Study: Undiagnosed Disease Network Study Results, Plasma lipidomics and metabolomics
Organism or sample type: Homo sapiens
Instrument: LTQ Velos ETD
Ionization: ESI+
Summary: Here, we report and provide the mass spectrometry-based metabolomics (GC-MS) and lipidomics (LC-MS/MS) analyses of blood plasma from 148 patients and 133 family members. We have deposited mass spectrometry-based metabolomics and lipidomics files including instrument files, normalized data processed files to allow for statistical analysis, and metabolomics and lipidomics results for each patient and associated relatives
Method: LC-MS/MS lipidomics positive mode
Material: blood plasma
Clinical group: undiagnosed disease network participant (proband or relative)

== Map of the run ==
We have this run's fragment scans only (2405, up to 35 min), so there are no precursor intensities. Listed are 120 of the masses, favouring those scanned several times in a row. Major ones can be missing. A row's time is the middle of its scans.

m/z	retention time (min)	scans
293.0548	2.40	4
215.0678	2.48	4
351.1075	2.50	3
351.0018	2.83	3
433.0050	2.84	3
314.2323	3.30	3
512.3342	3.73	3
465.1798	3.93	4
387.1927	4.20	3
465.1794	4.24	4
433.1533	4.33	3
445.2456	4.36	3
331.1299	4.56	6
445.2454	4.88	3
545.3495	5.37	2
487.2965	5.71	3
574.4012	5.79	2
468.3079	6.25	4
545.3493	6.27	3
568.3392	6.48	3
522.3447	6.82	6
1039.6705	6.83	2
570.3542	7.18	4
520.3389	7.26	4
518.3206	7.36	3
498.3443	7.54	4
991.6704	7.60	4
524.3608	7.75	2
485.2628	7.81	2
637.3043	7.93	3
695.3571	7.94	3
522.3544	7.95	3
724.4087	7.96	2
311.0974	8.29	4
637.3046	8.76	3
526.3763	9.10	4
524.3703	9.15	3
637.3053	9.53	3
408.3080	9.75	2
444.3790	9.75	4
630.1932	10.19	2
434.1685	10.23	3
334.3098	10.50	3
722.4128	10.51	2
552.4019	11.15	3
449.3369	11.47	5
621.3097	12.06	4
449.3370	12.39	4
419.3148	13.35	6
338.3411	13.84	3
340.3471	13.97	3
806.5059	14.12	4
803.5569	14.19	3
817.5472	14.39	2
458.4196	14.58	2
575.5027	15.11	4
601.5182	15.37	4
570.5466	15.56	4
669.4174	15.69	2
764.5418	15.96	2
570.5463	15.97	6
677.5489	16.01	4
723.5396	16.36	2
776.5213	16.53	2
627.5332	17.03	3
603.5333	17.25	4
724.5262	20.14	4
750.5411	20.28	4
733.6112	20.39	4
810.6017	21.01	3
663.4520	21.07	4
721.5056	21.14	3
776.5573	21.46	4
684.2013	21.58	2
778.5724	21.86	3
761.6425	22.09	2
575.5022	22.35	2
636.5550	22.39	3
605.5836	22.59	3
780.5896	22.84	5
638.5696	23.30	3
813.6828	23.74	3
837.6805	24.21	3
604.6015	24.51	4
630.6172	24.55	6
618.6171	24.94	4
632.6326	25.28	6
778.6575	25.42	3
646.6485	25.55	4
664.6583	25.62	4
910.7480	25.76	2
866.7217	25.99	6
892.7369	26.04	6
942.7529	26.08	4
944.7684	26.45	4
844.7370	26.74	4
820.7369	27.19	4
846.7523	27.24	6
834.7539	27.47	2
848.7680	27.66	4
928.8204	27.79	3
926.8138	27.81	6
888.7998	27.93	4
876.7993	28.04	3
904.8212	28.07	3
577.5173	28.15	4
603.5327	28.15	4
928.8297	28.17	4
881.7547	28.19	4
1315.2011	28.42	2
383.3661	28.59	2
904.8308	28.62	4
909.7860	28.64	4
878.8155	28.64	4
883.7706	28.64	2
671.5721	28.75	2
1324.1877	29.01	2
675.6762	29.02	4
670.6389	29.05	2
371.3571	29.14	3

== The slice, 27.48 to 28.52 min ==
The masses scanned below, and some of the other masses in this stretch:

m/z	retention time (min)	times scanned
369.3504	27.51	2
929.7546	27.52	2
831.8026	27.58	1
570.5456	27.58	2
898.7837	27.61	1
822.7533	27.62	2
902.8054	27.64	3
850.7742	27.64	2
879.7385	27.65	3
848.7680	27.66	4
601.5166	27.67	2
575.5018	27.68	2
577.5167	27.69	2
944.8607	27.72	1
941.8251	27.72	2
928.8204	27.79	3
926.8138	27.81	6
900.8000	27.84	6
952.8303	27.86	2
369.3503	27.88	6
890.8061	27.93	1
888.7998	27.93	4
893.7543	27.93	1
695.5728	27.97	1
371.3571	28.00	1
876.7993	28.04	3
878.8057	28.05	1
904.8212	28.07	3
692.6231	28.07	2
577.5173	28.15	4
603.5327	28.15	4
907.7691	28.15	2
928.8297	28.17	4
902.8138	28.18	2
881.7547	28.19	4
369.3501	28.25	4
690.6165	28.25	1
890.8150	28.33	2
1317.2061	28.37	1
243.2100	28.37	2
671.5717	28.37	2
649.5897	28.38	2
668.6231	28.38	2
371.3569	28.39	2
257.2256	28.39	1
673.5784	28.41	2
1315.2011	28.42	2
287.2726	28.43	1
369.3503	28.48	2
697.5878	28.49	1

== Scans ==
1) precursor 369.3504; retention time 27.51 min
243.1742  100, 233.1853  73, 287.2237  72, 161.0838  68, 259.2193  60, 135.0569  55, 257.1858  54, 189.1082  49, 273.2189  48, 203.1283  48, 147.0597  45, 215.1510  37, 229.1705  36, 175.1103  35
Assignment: Ion formula C27H45+; adduct and structure open. A better scan would help confirm this. Some main peaks are unassigned, so the spectrum may be mixed.

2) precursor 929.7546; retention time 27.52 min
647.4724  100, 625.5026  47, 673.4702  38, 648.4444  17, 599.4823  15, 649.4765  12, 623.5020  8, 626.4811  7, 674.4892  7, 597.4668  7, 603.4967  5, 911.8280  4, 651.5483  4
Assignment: Ion formula C59H102NaO6+; adduct and structure open. A better scan would help confirm this. Some main peaks are unassigned, so the spectrum may be mixed.

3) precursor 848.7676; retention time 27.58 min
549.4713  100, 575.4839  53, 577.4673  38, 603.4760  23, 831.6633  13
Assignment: Ion formula C53H102NO6+; adduct and structure open. A better scan would help confirm this.

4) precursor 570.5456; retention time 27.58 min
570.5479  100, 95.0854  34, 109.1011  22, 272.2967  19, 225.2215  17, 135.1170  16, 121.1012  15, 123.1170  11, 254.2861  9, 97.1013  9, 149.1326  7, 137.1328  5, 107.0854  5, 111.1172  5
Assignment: By mass alone: 149.1326 C11H17+, 137.1328 C10H17+, 135.1170 C10H15+, 123.1170 C9H15+, 121.1012 C9H13+, 111.1172 C8H15+, 109.1011 C8H13+, 107.0854 C8H11+, 97.1013 C7H13+, 95.0854 C7H11+. Formula: undetermined. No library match.

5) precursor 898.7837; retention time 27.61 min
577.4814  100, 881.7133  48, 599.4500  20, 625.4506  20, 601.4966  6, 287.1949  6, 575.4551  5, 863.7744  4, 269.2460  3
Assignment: Best ion formula, uncertain: C57H104NO6+.
Peaks: 577.4814: C36H65O5+

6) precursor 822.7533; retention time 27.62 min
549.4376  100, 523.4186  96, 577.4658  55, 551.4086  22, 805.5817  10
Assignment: Best ion formula, uncertain: C51H100NO6+. Some main peaks are unassigned, so the spectrum may be mixed.

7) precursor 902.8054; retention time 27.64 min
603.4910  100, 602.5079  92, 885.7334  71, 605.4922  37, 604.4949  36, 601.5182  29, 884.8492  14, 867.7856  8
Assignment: Best ion formula, uncertain: C57H106NO6+. What was isolated is the M+2 isotope of that ion.

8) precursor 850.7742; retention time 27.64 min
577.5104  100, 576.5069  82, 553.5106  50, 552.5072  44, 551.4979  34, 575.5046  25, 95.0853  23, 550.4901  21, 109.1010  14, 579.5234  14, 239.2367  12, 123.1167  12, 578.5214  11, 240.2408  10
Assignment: Ion formula C53H102NO6+; adduct and structure open. What was isolated is the M+2 isotope of that ion.

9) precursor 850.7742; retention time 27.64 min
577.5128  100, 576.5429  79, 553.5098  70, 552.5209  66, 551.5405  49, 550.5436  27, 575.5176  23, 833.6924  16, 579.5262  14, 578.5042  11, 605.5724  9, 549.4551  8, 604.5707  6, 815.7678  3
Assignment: Ion formula C53H102NO6+; adduct and structure open. What was isolated is the M+2 isotope of that ion.

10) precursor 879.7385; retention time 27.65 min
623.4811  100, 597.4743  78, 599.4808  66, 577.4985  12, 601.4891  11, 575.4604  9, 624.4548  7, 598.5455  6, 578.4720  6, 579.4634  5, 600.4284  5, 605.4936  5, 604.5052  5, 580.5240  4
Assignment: Ion formula C55H100NaO6+; adduct and structure open. A better scan would help confirm this. Some main peaks are unassigned, so the spectrum may be mixed.

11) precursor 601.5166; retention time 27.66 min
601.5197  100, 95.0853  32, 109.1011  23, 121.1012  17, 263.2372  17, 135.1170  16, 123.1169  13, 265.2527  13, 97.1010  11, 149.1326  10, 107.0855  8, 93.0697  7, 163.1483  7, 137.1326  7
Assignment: C39H69O4+; most likely C39H70O5 as [M+H-H2O]+. No structure assigned. Estimated probability 0.85.
Peaks: 601.5197: precursor; 265.2527: C18H33O+; 263.2372: C18H31O+; 163.1483: C12H19+; 149.1326: C11H17+; 137.1326: C10H17+; 135.1170: C10H15+; 123.1169: C9H15+; 121.1012: C9H13+; 109.1011: C8H13+; 107.0855: C8H11+; 97.1010: C7H13+; 95.0853: C7H11+; 93.0697: C7H9+

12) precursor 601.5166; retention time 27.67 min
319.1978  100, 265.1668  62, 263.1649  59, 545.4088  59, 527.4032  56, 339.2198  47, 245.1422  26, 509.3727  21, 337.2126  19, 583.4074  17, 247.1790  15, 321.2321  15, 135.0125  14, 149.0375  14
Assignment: Best ion formula, uncertain: C39H69O4+. A better scan would help confirm this. Some main peaks are unassigned, so the spectrum may be mixed.

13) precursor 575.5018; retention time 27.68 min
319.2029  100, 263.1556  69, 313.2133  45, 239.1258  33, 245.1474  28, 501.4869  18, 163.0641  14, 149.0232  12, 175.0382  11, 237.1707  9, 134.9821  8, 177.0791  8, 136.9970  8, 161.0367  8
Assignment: Ion formula C37H67O4+; adduct and structure open. A better scan would help confirm this. Some main peaks are unassigned, so the spectrum may be mixed.

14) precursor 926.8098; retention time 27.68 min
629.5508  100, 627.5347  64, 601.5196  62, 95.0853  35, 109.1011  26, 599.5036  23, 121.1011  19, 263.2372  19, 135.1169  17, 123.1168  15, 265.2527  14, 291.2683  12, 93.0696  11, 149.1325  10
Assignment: Best ion formula, uncertain: C59H108NO6+.
Peaks: 629.5508: C41H73O4+; 627.5347: C41H71O4+; 601.5196: C39H69O4+; 599.5036: C39H67O4+; 291.2683: C20H35O+; 265.2527: C18H33O+; 263.2372: C18H31O+; 149.1325: C11H17+; 135.1169: C10H15+; 123.1168: C9H15+; 121.1011: C9H13+; 109.1011: C8H13+; 95.0853: C7H11+; 93.0696: C7H9+

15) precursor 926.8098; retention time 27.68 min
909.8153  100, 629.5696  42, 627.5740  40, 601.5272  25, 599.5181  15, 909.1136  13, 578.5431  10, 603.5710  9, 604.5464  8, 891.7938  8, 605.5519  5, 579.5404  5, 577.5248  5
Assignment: Best ion formula, uncertain: C59H106NO6+. What was isolated is the M+2 isotope of that ion.

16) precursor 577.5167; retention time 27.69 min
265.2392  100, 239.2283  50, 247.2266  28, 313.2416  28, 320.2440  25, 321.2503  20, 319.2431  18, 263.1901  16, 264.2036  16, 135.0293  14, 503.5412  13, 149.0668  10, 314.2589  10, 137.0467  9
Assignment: Ion formula C37H69O4+; adduct and structure open. A better scan would help confirm this. Some main peaks are unassigned, so the spectrum may be mixed.

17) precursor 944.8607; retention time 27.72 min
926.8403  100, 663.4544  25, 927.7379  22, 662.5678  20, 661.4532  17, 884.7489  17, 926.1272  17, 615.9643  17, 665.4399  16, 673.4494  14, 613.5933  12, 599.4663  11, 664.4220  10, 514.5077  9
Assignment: Best ion formula, uncertain: C60H114NO6+.

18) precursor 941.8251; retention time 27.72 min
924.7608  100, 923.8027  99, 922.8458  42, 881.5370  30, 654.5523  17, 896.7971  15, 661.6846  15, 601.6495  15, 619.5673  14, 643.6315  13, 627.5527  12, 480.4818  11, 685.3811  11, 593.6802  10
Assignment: Best ion formula, uncertain: C59H109N2O6+. Another ion of the same compound would help confirm this.

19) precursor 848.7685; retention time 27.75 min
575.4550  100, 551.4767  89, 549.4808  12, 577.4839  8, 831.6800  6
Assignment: Best ion formula, uncertain: C53H102NO6+. Some main peaks are unassigned, so the spectrum may be mixed.

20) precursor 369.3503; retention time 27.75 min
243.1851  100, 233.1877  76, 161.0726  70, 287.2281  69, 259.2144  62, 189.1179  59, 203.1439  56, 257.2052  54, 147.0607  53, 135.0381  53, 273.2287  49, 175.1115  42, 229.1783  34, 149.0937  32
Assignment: Ion formula C27H45+; adduct and structure open. A better scan would help confirm this. Some main peaks are unassigned, so the spectrum may be mixed.

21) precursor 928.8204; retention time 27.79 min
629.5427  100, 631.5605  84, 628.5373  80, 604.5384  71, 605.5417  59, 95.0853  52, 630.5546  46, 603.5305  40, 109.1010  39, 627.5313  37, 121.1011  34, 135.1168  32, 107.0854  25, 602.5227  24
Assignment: Ion formula C59H108NO6+; adduct and structure open. What was isolated is the M+2 isotope of that ion.

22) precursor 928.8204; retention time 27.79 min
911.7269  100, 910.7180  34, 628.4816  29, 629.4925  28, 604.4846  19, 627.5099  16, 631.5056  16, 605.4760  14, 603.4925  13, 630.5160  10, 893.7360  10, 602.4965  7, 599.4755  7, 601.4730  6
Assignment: Ion formula C59H108NO6+; adduct and structure open. What was isolated is the M+2 isotope of that ion.

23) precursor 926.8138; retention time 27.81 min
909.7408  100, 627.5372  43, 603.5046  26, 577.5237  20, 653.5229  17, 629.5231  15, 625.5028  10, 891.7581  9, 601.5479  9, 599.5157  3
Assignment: Ion formula C59H108NO6+; adduct and structure open. A better scan would help confirm this. Some main peaks are unassigned, so the spectrum may be mixed.

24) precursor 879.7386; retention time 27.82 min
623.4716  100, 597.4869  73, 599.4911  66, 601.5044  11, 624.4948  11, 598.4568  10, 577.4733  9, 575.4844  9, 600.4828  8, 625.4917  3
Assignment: Ion formula C55H100NaO6+; adduct and structure open. Another ion of the same compound would help confirm this.

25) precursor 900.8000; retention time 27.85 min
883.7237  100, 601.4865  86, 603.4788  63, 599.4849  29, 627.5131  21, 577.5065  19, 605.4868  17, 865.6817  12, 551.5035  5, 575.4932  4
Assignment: Best ion formula, uncertain: C57H106NO6+. A better scan would help confirm this. Some main peaks are unassigned, so the spectrum may be mixed.

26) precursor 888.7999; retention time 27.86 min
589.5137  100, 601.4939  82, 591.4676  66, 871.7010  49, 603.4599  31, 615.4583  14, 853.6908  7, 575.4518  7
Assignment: Best ion formula, uncertain: C56H106NO6+. Some main peaks are unassigned, so the spectrum may be mixed.

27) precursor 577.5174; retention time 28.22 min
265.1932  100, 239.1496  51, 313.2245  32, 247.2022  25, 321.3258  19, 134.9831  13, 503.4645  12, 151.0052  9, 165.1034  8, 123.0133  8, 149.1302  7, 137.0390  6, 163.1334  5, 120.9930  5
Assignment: Best ion formula, uncertain: C37H69O4+. A better scan would help confirm this.

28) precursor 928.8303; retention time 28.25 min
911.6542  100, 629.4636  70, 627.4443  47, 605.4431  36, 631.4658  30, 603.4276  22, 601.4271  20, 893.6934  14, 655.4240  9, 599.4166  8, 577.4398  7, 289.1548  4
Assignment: Best ion formula, uncertain: C59H110NO6+. Some main peaks are unassigned, so the spectrum may be mixed.

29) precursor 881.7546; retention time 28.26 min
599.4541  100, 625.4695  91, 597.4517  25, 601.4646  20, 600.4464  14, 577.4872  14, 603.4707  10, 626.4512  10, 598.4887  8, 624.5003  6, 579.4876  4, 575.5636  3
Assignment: Ion formula C55H102NaO6+; adduct and structure open. A better scan would help confirm this. Some main peaks are unassigned, so the spectrum may be mixed.

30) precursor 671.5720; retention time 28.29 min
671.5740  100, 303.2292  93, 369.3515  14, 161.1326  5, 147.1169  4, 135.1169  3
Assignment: A weak lead: CE 18:2, C45H76O2, [M+Na]+. Estimated probability 0.58.
Peaks: 671.5740: precursor; 369.3515: C27H45+; 303.2292: C18H32NaO2+; 161.1326: C12H17+; 147.1169: C11H15+

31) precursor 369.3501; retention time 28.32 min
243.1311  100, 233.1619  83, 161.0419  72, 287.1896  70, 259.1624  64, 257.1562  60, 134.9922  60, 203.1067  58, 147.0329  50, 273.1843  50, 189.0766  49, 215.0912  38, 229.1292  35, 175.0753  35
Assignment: Ion formula C27H45+; adduct and structure open. A better scan would help confirm this. Some main peaks are unassigned, so the spectrum may be mixed.

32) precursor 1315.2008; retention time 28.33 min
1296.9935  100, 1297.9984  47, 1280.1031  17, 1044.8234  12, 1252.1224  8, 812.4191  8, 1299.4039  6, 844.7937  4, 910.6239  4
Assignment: Ion formula C90H156NO4+; adduct and structure open. Another ion of the same compound would help confirm this. Some main peaks are unassigned, so the spectrum may be mixed.

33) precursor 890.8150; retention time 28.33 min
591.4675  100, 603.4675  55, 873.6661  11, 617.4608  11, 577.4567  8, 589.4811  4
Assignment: Ion formula C56H108NO6+; adduct and structure open. A better scan would help confirm this. Some main peaks are unassigned, so the spectrum may be mixed.

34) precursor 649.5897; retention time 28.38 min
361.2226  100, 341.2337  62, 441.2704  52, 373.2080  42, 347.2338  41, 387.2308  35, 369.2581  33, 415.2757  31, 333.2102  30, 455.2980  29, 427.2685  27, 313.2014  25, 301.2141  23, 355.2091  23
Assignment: Elutes with scan 30, and together they fit one molecule, C45H76O2, as [M+Na]+ there and [M+H]+ here. That would make the ion C45H77O2+.

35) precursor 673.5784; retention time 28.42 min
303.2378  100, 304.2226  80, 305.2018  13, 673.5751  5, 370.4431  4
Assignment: Best ion formula, uncertain: C45H76NaO2+. What was isolated is the M+2 isotope of that ion.

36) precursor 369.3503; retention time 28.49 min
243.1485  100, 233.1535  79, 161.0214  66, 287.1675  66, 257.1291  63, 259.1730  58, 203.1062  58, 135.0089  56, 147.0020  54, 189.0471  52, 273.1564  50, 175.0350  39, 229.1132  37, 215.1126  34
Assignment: Ion formula C27H45+; adduct and structure open. A better scan would help confirm this. Some main peaks are unassigned, so the spectrum may be mixed.

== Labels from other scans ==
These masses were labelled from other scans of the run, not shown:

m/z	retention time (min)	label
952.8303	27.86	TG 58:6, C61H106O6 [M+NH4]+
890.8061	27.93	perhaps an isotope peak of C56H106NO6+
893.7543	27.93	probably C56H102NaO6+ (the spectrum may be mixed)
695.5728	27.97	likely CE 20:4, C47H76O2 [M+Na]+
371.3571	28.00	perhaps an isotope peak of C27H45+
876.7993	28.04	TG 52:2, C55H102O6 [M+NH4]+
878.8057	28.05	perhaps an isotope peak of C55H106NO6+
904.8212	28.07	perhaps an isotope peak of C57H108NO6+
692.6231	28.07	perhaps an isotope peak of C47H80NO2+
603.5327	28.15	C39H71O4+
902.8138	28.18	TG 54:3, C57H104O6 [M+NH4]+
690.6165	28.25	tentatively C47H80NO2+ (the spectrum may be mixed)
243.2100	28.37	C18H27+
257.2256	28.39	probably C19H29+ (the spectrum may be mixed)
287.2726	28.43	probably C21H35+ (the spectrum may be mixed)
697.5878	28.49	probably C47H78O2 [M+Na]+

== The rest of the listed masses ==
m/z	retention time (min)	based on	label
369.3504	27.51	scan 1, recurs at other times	probably C27H45+ (the spectrum may be mixed) (perhaps background, or a peak's tail)
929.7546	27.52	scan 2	probably C59H102NaO6+ (the spectrum may be mixed)
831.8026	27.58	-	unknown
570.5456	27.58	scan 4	unknown
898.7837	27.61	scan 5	tentatively C57H104NO6+
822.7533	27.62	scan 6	tentatively C51H100NO6+ (the spectrum may be mixed)
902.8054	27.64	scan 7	perhaps an isotope peak of C57H106NO6+
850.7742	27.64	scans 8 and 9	perhaps an isotope peak of C53H102NO6+
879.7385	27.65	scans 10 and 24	probably C55H100NaO6+ (the spectrum may be mixed)
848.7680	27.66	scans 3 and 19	probably C53H102NO6+
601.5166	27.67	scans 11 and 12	probably C39H70O5 [M+H-H2O]+
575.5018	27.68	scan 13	probably C37H67O4+ (the spectrum may be mixed)
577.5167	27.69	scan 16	probably C37H69O4+ (the spectrum may be mixed)
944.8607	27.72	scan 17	tentatively C60H114NO6+
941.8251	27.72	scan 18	tentatively C59H109N2O6+
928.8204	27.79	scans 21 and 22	perhaps an isotope peak of C59H108NO6+
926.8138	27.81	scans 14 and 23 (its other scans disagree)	tentatively C59H108NO6+
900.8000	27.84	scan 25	tentatively C57H106NO6+ (the spectrum may be mixed)
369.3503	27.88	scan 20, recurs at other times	probably C27H45+ (the spectrum may be mixed) (perhaps background, or a peak's tail)
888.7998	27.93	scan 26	tentatively C56H106NO6+ (the spectrum may be mixed)
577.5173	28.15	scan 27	tentatively C37H69O4+
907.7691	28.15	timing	probably [M+Na]+ of the molecule that gives 902.8138 (TG 54:3)
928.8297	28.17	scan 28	tentatively C59H110NO6+ (the spectrum may be mixed)
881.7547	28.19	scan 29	probably C55H102NaO6+ (the spectrum may be mixed)
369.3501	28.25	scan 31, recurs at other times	probably C27H45+ (the spectrum may be mixed) (perhaps background, or a peak's tail)
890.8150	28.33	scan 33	probably C56H108NO6+ (the spectrum may be mixed)
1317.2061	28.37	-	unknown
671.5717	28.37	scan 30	tentatively CE 18:2, C45H76O2 [M+Na]+
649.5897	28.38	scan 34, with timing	probably [M+H]+ of the molecule that gives 671.5717 (tentatively CE 18:2)
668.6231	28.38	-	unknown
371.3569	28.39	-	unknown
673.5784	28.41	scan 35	perhaps an isotope peak of C45H76NaO2+
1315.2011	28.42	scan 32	probably C90H156NO4+ (the spectrum may be mixed)
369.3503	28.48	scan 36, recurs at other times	probably C27H45+ (the spectrum may be mixed) (perhaps background, or a peak's tail)

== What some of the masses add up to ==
- At 28.18 min, 2 masses probably come from one molecule, TG 54:3 (C57H104O6): 902.8138 [M+NH4]+ and 907.7691 [M+Na]+.
- At 28.37 min, 2 masses probably come from one molecule, tentatively CE 18:2 (C45H76O2): 671.5717 [M+Na]+ and 649.5897 [M+H]+.